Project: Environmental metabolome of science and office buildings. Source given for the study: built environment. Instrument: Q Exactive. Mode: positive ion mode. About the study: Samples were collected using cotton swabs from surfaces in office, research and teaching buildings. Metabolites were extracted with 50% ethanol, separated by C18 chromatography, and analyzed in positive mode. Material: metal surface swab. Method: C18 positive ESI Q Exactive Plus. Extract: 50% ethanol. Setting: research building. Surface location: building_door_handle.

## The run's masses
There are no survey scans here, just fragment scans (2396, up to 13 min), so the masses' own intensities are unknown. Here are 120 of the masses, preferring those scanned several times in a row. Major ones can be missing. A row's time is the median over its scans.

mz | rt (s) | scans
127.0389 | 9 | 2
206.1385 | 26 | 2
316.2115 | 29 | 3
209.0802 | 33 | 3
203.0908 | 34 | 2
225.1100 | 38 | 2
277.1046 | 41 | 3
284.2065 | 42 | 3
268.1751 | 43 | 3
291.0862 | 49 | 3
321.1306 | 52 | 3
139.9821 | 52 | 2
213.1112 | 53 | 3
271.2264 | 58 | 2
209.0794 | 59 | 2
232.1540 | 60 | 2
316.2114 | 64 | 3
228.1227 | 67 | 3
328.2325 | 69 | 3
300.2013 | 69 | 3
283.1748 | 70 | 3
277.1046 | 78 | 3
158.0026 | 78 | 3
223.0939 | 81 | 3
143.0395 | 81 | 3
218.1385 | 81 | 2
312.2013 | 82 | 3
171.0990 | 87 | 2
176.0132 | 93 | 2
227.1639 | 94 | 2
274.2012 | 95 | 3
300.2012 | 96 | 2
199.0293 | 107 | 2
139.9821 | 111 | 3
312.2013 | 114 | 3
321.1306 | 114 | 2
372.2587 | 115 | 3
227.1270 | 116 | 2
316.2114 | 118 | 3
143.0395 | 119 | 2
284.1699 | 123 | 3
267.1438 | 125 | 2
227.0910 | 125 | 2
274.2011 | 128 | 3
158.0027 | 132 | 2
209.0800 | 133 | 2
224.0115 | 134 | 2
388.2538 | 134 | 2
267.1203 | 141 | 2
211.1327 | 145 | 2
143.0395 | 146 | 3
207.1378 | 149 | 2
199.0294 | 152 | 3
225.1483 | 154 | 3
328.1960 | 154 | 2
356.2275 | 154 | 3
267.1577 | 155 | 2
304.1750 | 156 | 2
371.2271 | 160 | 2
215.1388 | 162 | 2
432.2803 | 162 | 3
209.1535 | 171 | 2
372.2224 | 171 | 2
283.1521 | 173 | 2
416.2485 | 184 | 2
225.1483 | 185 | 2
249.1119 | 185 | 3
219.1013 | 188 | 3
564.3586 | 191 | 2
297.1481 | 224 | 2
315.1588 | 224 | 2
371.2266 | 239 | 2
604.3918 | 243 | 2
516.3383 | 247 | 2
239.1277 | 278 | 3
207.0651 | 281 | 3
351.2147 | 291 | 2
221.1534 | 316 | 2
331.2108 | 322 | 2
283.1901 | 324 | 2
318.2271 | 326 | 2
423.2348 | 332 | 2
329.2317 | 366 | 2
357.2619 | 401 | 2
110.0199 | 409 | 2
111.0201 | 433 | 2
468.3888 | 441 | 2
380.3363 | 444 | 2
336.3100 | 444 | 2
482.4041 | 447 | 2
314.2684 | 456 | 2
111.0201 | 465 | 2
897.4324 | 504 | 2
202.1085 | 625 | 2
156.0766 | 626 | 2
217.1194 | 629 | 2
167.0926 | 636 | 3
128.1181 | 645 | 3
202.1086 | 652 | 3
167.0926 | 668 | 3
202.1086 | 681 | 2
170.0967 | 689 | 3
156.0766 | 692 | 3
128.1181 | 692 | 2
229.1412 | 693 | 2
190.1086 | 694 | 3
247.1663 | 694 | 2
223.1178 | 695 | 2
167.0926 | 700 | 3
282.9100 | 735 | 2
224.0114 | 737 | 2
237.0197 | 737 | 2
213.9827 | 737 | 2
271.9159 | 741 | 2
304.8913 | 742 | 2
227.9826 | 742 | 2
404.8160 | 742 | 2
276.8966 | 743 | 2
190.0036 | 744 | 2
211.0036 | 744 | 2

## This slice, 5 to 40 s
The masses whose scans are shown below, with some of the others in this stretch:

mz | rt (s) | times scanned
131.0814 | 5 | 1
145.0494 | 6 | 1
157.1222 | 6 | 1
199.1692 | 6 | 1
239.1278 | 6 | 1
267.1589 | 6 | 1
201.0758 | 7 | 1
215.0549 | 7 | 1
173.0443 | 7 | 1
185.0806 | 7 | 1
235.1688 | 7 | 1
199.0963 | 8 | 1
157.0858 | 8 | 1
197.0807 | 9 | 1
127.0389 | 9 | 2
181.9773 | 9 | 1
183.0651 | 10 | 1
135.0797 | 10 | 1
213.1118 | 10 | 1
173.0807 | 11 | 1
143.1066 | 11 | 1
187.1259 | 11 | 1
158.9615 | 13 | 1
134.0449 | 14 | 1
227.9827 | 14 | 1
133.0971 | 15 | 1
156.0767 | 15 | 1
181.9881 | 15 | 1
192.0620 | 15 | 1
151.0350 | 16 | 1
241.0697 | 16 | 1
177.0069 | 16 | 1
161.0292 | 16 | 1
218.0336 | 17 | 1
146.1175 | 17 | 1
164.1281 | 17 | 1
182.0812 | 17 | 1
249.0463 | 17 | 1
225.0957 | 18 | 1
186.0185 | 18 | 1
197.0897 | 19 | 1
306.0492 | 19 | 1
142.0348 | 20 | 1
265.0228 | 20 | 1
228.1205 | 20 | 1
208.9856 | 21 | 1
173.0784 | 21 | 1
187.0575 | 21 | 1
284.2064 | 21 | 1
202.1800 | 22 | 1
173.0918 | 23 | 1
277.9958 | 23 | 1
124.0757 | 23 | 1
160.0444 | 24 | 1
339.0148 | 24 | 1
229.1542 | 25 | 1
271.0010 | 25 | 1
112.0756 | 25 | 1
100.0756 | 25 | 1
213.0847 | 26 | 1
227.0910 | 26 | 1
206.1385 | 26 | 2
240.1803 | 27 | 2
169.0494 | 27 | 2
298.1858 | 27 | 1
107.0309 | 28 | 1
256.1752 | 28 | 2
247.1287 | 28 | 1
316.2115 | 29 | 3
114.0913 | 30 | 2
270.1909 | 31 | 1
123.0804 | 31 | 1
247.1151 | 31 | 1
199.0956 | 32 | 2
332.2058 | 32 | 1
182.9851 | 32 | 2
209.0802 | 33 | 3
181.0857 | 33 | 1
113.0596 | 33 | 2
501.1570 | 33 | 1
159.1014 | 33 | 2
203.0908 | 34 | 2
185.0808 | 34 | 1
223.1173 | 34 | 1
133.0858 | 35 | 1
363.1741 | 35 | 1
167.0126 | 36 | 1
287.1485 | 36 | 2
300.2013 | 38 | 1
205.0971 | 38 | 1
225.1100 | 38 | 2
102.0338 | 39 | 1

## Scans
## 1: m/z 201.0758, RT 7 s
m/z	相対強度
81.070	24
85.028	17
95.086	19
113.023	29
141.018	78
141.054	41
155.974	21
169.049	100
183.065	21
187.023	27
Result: Ion formula C9H13O5+; adduct and structure open.
Peaks:
81.070 = C6H9+
85.028 = C4H5O2+
95.086 = C7H11+
113.023 = C5H5O3+ (loss of C4H8O2)
141.018 = C6H5O4+ (loss of C3H8O)
141.054 = C7H9O3+ (loss of C2H4O2)
169.049 = C8H9O4+ (loss of CH4O)
183.065 = C9H11O4+ (loss of H2O)

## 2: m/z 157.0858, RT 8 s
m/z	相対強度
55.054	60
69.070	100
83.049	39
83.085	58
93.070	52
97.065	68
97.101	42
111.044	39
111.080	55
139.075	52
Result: Formula only (level 4): ion C8H13O3+; adduct uncertain.
Peaks:
55.054 = C4H7+
69.070 = C5H9+ (loss of C3H4O3)
83.049 = C5H7O+ (loss of C3H6O2)
83.085 = C6H11+ (loss of C2H2O3)
93.070 = C7H9+ (loss of CH2O2 + H2O)
97.065 = C6H9O+ (loss of C2H4O2)
111.044 = C6H7O2+ (loss of C2H6O)
111.080 = C7H11O+ (loss of CH2O2)
139.075 = C8H11O2+ (loss of H2O)

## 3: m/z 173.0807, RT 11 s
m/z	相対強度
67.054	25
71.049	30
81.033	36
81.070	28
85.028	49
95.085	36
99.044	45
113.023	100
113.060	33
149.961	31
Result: Ion formula C8H13O4+; adduct and structure open.
Peaks:
67.054 = C5H7+
71.049 = C4H7O+
81.033 = C5H5O+ (loss of C3H8O3)
81.070 = C6H9+ (loss of C2H4O4)
85.028 = C4H5O2+ (loss of C4H8O2)
95.085 = C7H11+ (loss of CH2O4)
99.044 = C5H7O2+ (loss of C3H6O2)
113.023 = C5H5O3+ (loss of C3H8O)
113.060 = C6H9O2+ (loss of C2H4O2)

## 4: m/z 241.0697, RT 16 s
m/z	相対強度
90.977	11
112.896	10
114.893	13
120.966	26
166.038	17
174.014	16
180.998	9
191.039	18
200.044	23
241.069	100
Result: Mass differences fit C2H5NO2 to 166.038.

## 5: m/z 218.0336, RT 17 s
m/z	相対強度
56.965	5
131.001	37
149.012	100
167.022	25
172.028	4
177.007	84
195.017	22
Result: Reads as metal adduct ion.

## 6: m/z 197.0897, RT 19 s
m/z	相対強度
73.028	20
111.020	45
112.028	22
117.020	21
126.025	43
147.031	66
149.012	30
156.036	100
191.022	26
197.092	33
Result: Low-mass fragments fit 73.028 C3H5O2+.

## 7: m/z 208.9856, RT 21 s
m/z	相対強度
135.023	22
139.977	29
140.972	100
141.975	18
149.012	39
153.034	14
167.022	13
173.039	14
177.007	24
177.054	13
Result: Reads as inorganic or metal-containing ion. This scan alone may not settle the call.

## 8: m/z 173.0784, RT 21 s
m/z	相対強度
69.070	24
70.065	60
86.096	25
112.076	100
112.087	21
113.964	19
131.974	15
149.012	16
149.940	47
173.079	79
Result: Low-mass fragments fit 112.087 C5H10N3+, 70.065 C4H8N+. Often a marker: 70.065 (proline immonium); isomers are possible.

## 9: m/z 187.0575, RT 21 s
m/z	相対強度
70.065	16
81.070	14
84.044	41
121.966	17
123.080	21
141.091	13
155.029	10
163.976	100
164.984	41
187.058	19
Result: Low-mass fragments fit 84.044 C4H6NO+. Often a marker: 84.044 (glutamate or glutamine fragment); isomers are possible.

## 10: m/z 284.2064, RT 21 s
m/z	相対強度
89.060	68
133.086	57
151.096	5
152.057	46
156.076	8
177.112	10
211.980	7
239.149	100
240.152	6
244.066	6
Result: Ion formula probably C12H30NO6+.
Peaks:
89.060 = C4H9O2+
151.096 = C6H15O4+
239.149 = C10H23O6+ (loss of C2H7N)
Ranked candidates for C12H26O6 [M+NH4]+:
3,6,9,12,15-Pentaoxaheptadecan-1-ol, CCOCCOCCOCCOCCOCCO (26%)
none of these (74%)

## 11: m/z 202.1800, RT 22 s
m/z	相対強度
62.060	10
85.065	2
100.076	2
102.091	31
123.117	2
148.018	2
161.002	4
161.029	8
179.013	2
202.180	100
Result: Ion formula C11H24NO2+; adduct and structure open. This scan alone may not settle the call.
Peaks:
62.060 = C2H8NO+
85.065 = C5H9O+
100.076 = C5H10NO+
102.091 = C5H12NO+
123.117 = C9H15+
202.180 = C11H24NO2+ (precursor)
Ranked candidates for C11H23NO2 [M+H]+:
4-Hydroxy-1-(2-hydroxyethyl)-2,2,6,6-tetramethylpiperidine, CC1(C)CC(O)CC(C)(C)N1CCO (13%)
none of these (87%)

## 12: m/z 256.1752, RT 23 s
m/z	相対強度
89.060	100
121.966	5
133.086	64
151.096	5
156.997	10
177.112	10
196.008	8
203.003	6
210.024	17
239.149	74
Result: Likely pentaethylene glycol, OCCOCCOCCOCCOCCO (C10H22O6, [M+NH4]+).
Peaks:
89.060 = C4H9O2+ from *CCOCCO
151.096 = C6H15O4+ from *OCCOCCOCCO
239.149 = C10H23O6+ (loss of NH3)
Ranked candidates for C10H22O6 [M+NH4]+:
pentaethylene glycol, OCCOCCOCCOCCOCCO (87%)
none of these (13%)

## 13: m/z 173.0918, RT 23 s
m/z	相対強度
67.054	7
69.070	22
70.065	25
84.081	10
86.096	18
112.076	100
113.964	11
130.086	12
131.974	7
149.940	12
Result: Ion formula C7H13N2O3+; adduct and structure open.
Peaks:
67.054 = C5H7+
69.070 = C5H9+
70.065 = C4H8N+
84.081 = C5H10N+ (loss of C2H3NO3)
86.096 = C5H12N+ (loss of C2HNO3)
112.076 = C6H10NO+ (loss of CH3NO2)
130.086 = C6H12NO2+ (loss of HNCO)

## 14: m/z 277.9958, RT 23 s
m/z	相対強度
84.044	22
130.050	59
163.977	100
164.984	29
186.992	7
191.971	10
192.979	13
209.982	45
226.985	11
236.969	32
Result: Reads as inorganic or metal-containing ion.

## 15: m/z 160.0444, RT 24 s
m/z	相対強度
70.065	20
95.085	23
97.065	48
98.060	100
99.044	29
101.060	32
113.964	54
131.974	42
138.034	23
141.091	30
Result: Low-mass fragments fit 101.060 C5H9O2+, 99.044 C5H7O2+, 98.060 C5H8NO+, 97.065 C6H9O+, 70.065 C4H8N+. Often a marker: 70.065 (proline immonium); isomers are possible.

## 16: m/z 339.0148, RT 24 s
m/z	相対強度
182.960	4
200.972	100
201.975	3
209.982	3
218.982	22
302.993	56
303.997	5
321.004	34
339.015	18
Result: Mass differences fit H2O to 321.004, 2 H2O to 302.993.

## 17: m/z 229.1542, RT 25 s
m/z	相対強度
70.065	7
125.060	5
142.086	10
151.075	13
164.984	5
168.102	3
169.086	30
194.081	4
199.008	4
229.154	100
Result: Ion formula probably C11H21N2O3+.
Peaks:
70.065 = C4H8N+
125.060 = C7H9O2+
142.086 = C7H12NO2+ (loss of C4H9NO)
151.075 = C9H11O2+
168.102 = C9H14NO2+ (loss of C2H7NO)
169.086 = C9H13O3+ (loss of C2H8N2)
229.154 = C11H21N2O3+ (precursor)

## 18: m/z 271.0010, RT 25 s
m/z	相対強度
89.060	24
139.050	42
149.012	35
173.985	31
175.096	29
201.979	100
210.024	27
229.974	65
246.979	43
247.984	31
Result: No confident match or formula.

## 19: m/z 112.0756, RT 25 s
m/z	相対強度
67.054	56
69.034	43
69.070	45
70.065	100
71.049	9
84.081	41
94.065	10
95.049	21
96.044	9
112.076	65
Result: Ion formula C6H10NO+; adduct and structure open.
Peaks:
67.054 = C5H7+ (loss of CH3NO)
69.034 = C4H5O+ (loss of C2H5N)
69.070 = C5H9+ (loss of HNCO)
70.065 = C4H8N+ (loss of C2H2O)
71.049 = C4H7O+ (loss of C2H3N)
84.081 = C5H10N+ (loss of CO)
94.065 = C6H8N+ (loss of H2O)
95.049 = C6H7O+ (loss of NH3)
96.044 = C5H6NO+ (loss of CH4)
112.076 = C6H10NO+ (precursor)

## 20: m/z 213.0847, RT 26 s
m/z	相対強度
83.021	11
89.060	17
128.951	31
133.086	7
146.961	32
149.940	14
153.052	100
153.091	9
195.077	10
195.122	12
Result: Low-mass fragments fit 89.060 C4H9O2+. Often a marker: 89.060 (polyethylene glycol unit); isomers are possible.

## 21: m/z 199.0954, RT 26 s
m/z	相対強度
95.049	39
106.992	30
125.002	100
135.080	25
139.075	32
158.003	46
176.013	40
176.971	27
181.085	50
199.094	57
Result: Mass differences fit H2O to 181.085, C2H4O2 to 139.075, CH2O2 + H2O to 135.080. Low-mass fragments fit 135.080 C9H11O+, 95.049 C6H7O+.

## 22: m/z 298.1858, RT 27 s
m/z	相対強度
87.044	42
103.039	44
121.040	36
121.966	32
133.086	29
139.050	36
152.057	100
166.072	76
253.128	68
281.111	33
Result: Ion formula C12H28NO7+; adduct and structure open. This scan alone may not settle the call.

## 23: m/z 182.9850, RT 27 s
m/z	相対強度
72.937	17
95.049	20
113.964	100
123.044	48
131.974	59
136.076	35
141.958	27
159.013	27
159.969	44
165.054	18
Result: Probably not a sample metabolite as such: iron adduct ion, FeC5H7N2O2+.

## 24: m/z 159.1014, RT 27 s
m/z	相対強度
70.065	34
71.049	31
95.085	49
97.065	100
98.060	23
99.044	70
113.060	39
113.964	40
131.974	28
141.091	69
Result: Mass differences fit H2O to 141.091, C2H6O to 113.060, CH2O2 + H2O to 95.085. Low-mass fragments fit 141.091 C8H13O2+, 113.060 C6H9O2+, 99.044 C5H7O2+, 98.060 C5H8NO+, 97.065 C6H9O+, 95.085 C7H11+, 71.049 C4H7O+.

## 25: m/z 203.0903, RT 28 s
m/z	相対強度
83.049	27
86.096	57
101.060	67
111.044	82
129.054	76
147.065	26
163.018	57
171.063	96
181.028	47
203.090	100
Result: Low-mass fragments fit 147.065 C6H11O4+, 129.054 C6H9O3+, 111.044 C6H7O2+, 101.060 C5H9O2+, 83.049 C5H7O+.

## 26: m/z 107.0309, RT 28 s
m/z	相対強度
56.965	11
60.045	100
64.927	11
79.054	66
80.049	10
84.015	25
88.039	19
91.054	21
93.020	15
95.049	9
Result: Not annotated.

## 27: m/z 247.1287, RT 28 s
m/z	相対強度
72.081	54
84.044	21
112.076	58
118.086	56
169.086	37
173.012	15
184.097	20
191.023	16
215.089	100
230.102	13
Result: Likely formula C10H18N2O5 ([M+H]+, ion C10H19N2O5+).
Peaks:
72.081 = C4H10N+
84.044 = C4H6NO+
112.076 = C6H10NO+
118.086 = C5H12NO2+
169.086 = C9H13O3+ (loss of CH6N2O2)
184.097 = C9H14NO3+ (loss of CH5NO2)
230.102 = C10H16NO5+ (loss of NH3)
Ranked candidates for C10H18N2O5 [M+H]+:
gamma-glutamylvaline, CC(C)C(NC(=O)CCC(N)C(=O)O)C(=O)O (19%)
2-amino-5-[[(1S)-1-carboxybutyl]amino]-5-oxopentanoic acid, CCCC(NC(=O)CCC(N)C(=O)O)C(=O)O (8%)
none of these (73%)

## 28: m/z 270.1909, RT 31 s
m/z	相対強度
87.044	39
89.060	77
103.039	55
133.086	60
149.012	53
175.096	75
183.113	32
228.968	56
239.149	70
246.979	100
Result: Mass differences fit CH5N to 239.149.

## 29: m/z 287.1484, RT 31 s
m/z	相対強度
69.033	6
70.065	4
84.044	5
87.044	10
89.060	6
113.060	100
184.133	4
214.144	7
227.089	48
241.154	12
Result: Ion formula probably C14H23O6+. This scan alone may not settle the call.
Peaks:
69.033 = C4H5O+
87.044 = C4H7O2+
89.060 = C4H9O2+
113.060 = C6H9O2+
Ranked candidates for C14H22O6 [M+H]+:
C=C(C)C(=O)OCCOCCOCCOC(=O)C(=C)C (33%)
none of these (67%)

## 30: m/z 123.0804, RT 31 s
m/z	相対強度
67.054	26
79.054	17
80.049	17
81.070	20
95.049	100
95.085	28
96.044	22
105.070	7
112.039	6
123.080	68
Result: Likely formula C8H10O ([M+H]+, ion C8H11O+).
Peaks:
67.054 = C5H7+ (loss of C3H4O)
79.054 = C6H7+ (loss of C2H4O)
81.070 = C6H9+ (loss of C2H2O)
95.049 = C6H7O+ (loss of C2H4)
95.085 = C7H11+ (loss of CO)
105.070 = C8H9+ (loss of H2O)
123.080 = C8H11O+ (precursor)
Ranked candidates for C8H10O [M+H]+:
4-Ethylphenol, CCc1ccc(O)cc1 (6%)
2-Phenylethanol, OCCc1ccccc1 (3%)
2-Ethylphenol, CCc1ccccc1O (3%)
none of these (88%)

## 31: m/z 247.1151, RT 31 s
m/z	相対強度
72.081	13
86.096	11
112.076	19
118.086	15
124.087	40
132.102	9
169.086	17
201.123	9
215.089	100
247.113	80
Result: Mass differences fit CH4O to 215.089. Low-mass fragments fit 124.087 C6H10N3+, 118.086 C5H12NO2+, 112.076 C6H10NO+, 86.096 C5H12N+, 72.081 C4H10N+.

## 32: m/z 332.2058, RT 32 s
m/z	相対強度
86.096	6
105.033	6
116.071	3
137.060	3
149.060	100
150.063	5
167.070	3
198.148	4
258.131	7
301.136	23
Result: Ion formula probably C16H30NO6+. This scan alone may not settle the call.
Peaks:
105.033 = C7H5O+
149.060 = C9H9O2+
198.148 = C11H20NO2+

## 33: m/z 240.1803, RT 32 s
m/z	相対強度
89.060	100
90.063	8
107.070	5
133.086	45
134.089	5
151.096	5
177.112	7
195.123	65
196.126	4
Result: Likely 3,6,9,12-Tetraoxatetradecan-1-ol, CCOCCOCCOCCOCCO (C10H22O5, [M+NH4]+). Likely class: Organooxygen compounds.
Peaks:
89.060 = C4H9O2+
107.070 = C4H11O3+ from *OCCOCCO
151.096 = C6H15O4+ from *OCCOCCOCCO
195.123 = C8H19O5+ (loss of C2H7N)
Ranked candidates for C10H22O5 [M+NH4]+:
3,6,9,12-Tetraoxatetradecan-1-ol, CCOCCOCCOCCOCCO (76%)
none of these (24%)

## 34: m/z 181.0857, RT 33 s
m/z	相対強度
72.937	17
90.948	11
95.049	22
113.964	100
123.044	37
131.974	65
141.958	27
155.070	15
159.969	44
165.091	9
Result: Ion formula C10H13O3+; adduct and structure open. Much of the strong signal is not assigned to this ion.

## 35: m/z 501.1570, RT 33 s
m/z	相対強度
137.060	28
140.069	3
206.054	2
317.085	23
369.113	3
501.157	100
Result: Ion formula probably C20H30NaO13+.
Peaks:
137.060 = C8H9O2+
317.085 = C13H17O9+
501.157 = C20H30NaO13+ (precursor)
Ranked candidates for C20H30O13 [M+Na]+:
Kelampayoside A, COc1cc(OC2OC(COC3OCC(O)(CO)C3O)C(O)C(O)C2O)cc(OC)c1OC (19%)
none of these (81%)

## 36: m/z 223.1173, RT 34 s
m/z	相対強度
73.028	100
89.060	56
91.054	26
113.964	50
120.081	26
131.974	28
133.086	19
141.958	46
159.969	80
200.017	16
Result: Low-mass fragments fit 120.081 C8H10N+, 89.060 C4H9O2+, 73.028 C3H5O2+. Often a marker: 120.081 (phenylalanine immonium), 89.060 (polyethylene glycol unit); isomers are possible.

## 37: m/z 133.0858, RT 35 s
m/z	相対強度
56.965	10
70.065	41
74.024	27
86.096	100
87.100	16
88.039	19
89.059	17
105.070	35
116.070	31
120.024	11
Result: Low-mass fragments fit 89.059 C4H9O2+, 88.039 C3H6NO2+, 74.024 C2H4NO2+, 70.065 C4H8N+. Often a marker: 89.059 (polyethylene glycol unit), 70.065 (proline immonium); isomers are possible.

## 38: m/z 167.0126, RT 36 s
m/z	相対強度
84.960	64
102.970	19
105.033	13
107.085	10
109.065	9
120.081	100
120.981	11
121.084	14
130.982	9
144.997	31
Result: Reads as inorganic or metal-containing ion. This scan alone may not settle the call.

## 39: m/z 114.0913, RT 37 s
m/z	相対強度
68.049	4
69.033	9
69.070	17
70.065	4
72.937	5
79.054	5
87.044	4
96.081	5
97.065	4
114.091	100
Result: Ion formula C6H12NO+; adduct and structure open.
Peaks:
68.049 = C4H6N+ (loss of C2H6O)
69.033 = C4H5O+ (loss of C2H7N)
69.070 = C5H9+ (loss of CH3NO)
70.065 = C4H8N+ (loss of C2H4O)
79.054 = C6H7+ (loss of H2O + NH3)
96.081 = C6H10N+ (loss of H2O)
97.065 = C6H9O+ (loss of NH3)
114.091 = C6H12NO+ (precursor)

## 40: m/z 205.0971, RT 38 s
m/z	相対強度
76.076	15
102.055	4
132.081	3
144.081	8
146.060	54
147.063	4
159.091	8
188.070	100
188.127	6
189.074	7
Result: [M+H]+ of Tryptophan (C11H12N2O2); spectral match. c1cccc2c(CC(N)C(=O)O)c[nH]c12 Could also be O=C(O)CNCc1c[nH]c2ccccc12.
Peaks:
132.081 = C9H10N+ (loss of C2H3NO2)
144.081 = C10H10N+ (loss of CH3NO2)
146.060 = C9H8NO+ (loss of C2H5NO)
159.091 = C10H11N2+ (loss of CH2O2)
188.070 = C11H10NO2+ (loss of NH3)

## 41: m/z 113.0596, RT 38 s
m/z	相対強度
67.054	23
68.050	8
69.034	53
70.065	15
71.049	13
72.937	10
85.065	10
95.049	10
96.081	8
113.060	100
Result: Mass differences fit H2O to 95.049, CO to 85.065, C2H2O to 71.049, CH2O2 to 67.054. Low-mass fragments fit 95.049 C6H7O+, 85.065 C5H9O+, 71.049 C4H7O+, 69.034 C4H5O+, 68.050 C4H6N+, 67.054 C5H7+.

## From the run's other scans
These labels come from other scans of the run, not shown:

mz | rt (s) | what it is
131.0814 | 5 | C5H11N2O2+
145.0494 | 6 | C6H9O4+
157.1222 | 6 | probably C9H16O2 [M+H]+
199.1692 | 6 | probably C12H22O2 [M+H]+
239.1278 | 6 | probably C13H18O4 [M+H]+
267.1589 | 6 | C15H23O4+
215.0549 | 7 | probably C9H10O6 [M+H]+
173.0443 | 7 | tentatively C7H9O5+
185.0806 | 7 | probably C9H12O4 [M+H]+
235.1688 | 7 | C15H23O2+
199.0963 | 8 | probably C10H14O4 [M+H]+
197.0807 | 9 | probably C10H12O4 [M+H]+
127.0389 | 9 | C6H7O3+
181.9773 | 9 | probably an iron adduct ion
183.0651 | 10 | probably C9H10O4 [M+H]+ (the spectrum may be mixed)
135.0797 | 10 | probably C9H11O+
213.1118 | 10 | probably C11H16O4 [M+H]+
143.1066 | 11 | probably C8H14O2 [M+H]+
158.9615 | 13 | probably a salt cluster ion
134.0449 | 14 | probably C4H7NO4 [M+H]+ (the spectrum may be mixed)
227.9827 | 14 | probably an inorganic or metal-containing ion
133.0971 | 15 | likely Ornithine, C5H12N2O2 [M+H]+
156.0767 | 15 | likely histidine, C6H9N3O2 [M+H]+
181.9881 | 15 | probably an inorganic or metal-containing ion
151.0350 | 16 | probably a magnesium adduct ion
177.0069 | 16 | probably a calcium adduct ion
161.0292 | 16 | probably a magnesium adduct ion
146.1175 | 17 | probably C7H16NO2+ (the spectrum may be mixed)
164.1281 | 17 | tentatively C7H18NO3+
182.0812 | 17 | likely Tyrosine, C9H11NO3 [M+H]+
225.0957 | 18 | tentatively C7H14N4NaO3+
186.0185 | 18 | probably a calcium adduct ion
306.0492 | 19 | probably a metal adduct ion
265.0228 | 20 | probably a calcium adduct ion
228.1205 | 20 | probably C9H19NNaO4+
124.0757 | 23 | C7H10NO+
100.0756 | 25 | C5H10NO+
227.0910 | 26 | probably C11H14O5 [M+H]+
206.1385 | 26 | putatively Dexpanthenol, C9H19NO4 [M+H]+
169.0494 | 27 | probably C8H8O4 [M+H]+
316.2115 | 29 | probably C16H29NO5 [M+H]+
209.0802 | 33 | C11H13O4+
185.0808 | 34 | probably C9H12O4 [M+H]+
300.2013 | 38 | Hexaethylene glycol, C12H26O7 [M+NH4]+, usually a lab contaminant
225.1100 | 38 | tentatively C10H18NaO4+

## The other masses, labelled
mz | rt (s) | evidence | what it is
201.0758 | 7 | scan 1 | C9H13O5+
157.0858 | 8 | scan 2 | C8H13O3+
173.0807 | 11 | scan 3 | C8H13O4+
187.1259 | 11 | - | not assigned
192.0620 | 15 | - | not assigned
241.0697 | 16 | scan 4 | not assigned
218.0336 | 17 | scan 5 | probably a metal adduct ion
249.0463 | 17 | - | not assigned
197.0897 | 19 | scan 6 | not assigned
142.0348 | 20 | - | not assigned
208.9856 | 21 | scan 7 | probably an inorganic or metal-containing ion
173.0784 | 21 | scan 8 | not assigned
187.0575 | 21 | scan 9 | not assigned
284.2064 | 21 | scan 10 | tentatively C12H30NO6+
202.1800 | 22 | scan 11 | probably C11H24NO2+
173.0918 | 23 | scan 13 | C7H13N2O3+
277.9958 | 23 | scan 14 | probably an inorganic or metal-containing ion
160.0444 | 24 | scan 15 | not assigned
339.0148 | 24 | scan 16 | not assigned
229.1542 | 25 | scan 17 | tentatively C11H21N2O3+
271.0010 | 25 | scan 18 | not assigned
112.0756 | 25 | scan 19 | C6H10NO+
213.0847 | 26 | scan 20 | not assigned
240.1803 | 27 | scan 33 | likely 3,6,9,12-Tetraoxatetradecan-1-ol, C10H22O5 [M+NH4]+, usually a lab contaminant
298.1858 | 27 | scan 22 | probably C12H28NO7+
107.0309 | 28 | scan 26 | not assigned
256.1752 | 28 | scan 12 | likely pentaethylene glycol, C10H22O6 [M+NH4]+, usually a lab contaminant
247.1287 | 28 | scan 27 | probably C10H18N2O5 [M+H]+
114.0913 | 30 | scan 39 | C6H12NO+
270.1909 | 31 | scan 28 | not assigned
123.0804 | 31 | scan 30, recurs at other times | probably C8H10O [M+H]+ (perhaps background, or a peak's tail)
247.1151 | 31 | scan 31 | not assigned
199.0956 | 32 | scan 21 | not assigned
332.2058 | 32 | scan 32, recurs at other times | tentatively C16H30NO6+ (perhaps background, or a peak's tail)
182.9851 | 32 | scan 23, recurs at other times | probably an iron adduct ion (perhaps background, or a peak's tail)
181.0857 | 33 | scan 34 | probably C10H13O3+ (the spectrum may be mixed)
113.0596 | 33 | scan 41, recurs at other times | not assigned (perhaps background, or a peak's tail)
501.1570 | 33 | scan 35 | tentatively C20H30NaO13+
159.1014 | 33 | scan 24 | not assigned
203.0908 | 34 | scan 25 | not assigned
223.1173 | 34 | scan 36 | not assigned
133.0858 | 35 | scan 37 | not assigned
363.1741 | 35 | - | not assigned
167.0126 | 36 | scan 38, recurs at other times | probably an inorganic or metal-containing ion (perhaps background, or a peak's tail)
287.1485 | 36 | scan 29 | tentatively C14H23O6+
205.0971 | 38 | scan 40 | putatively Tryptophan or an isomer, C11H12N2O2 [M+H]+
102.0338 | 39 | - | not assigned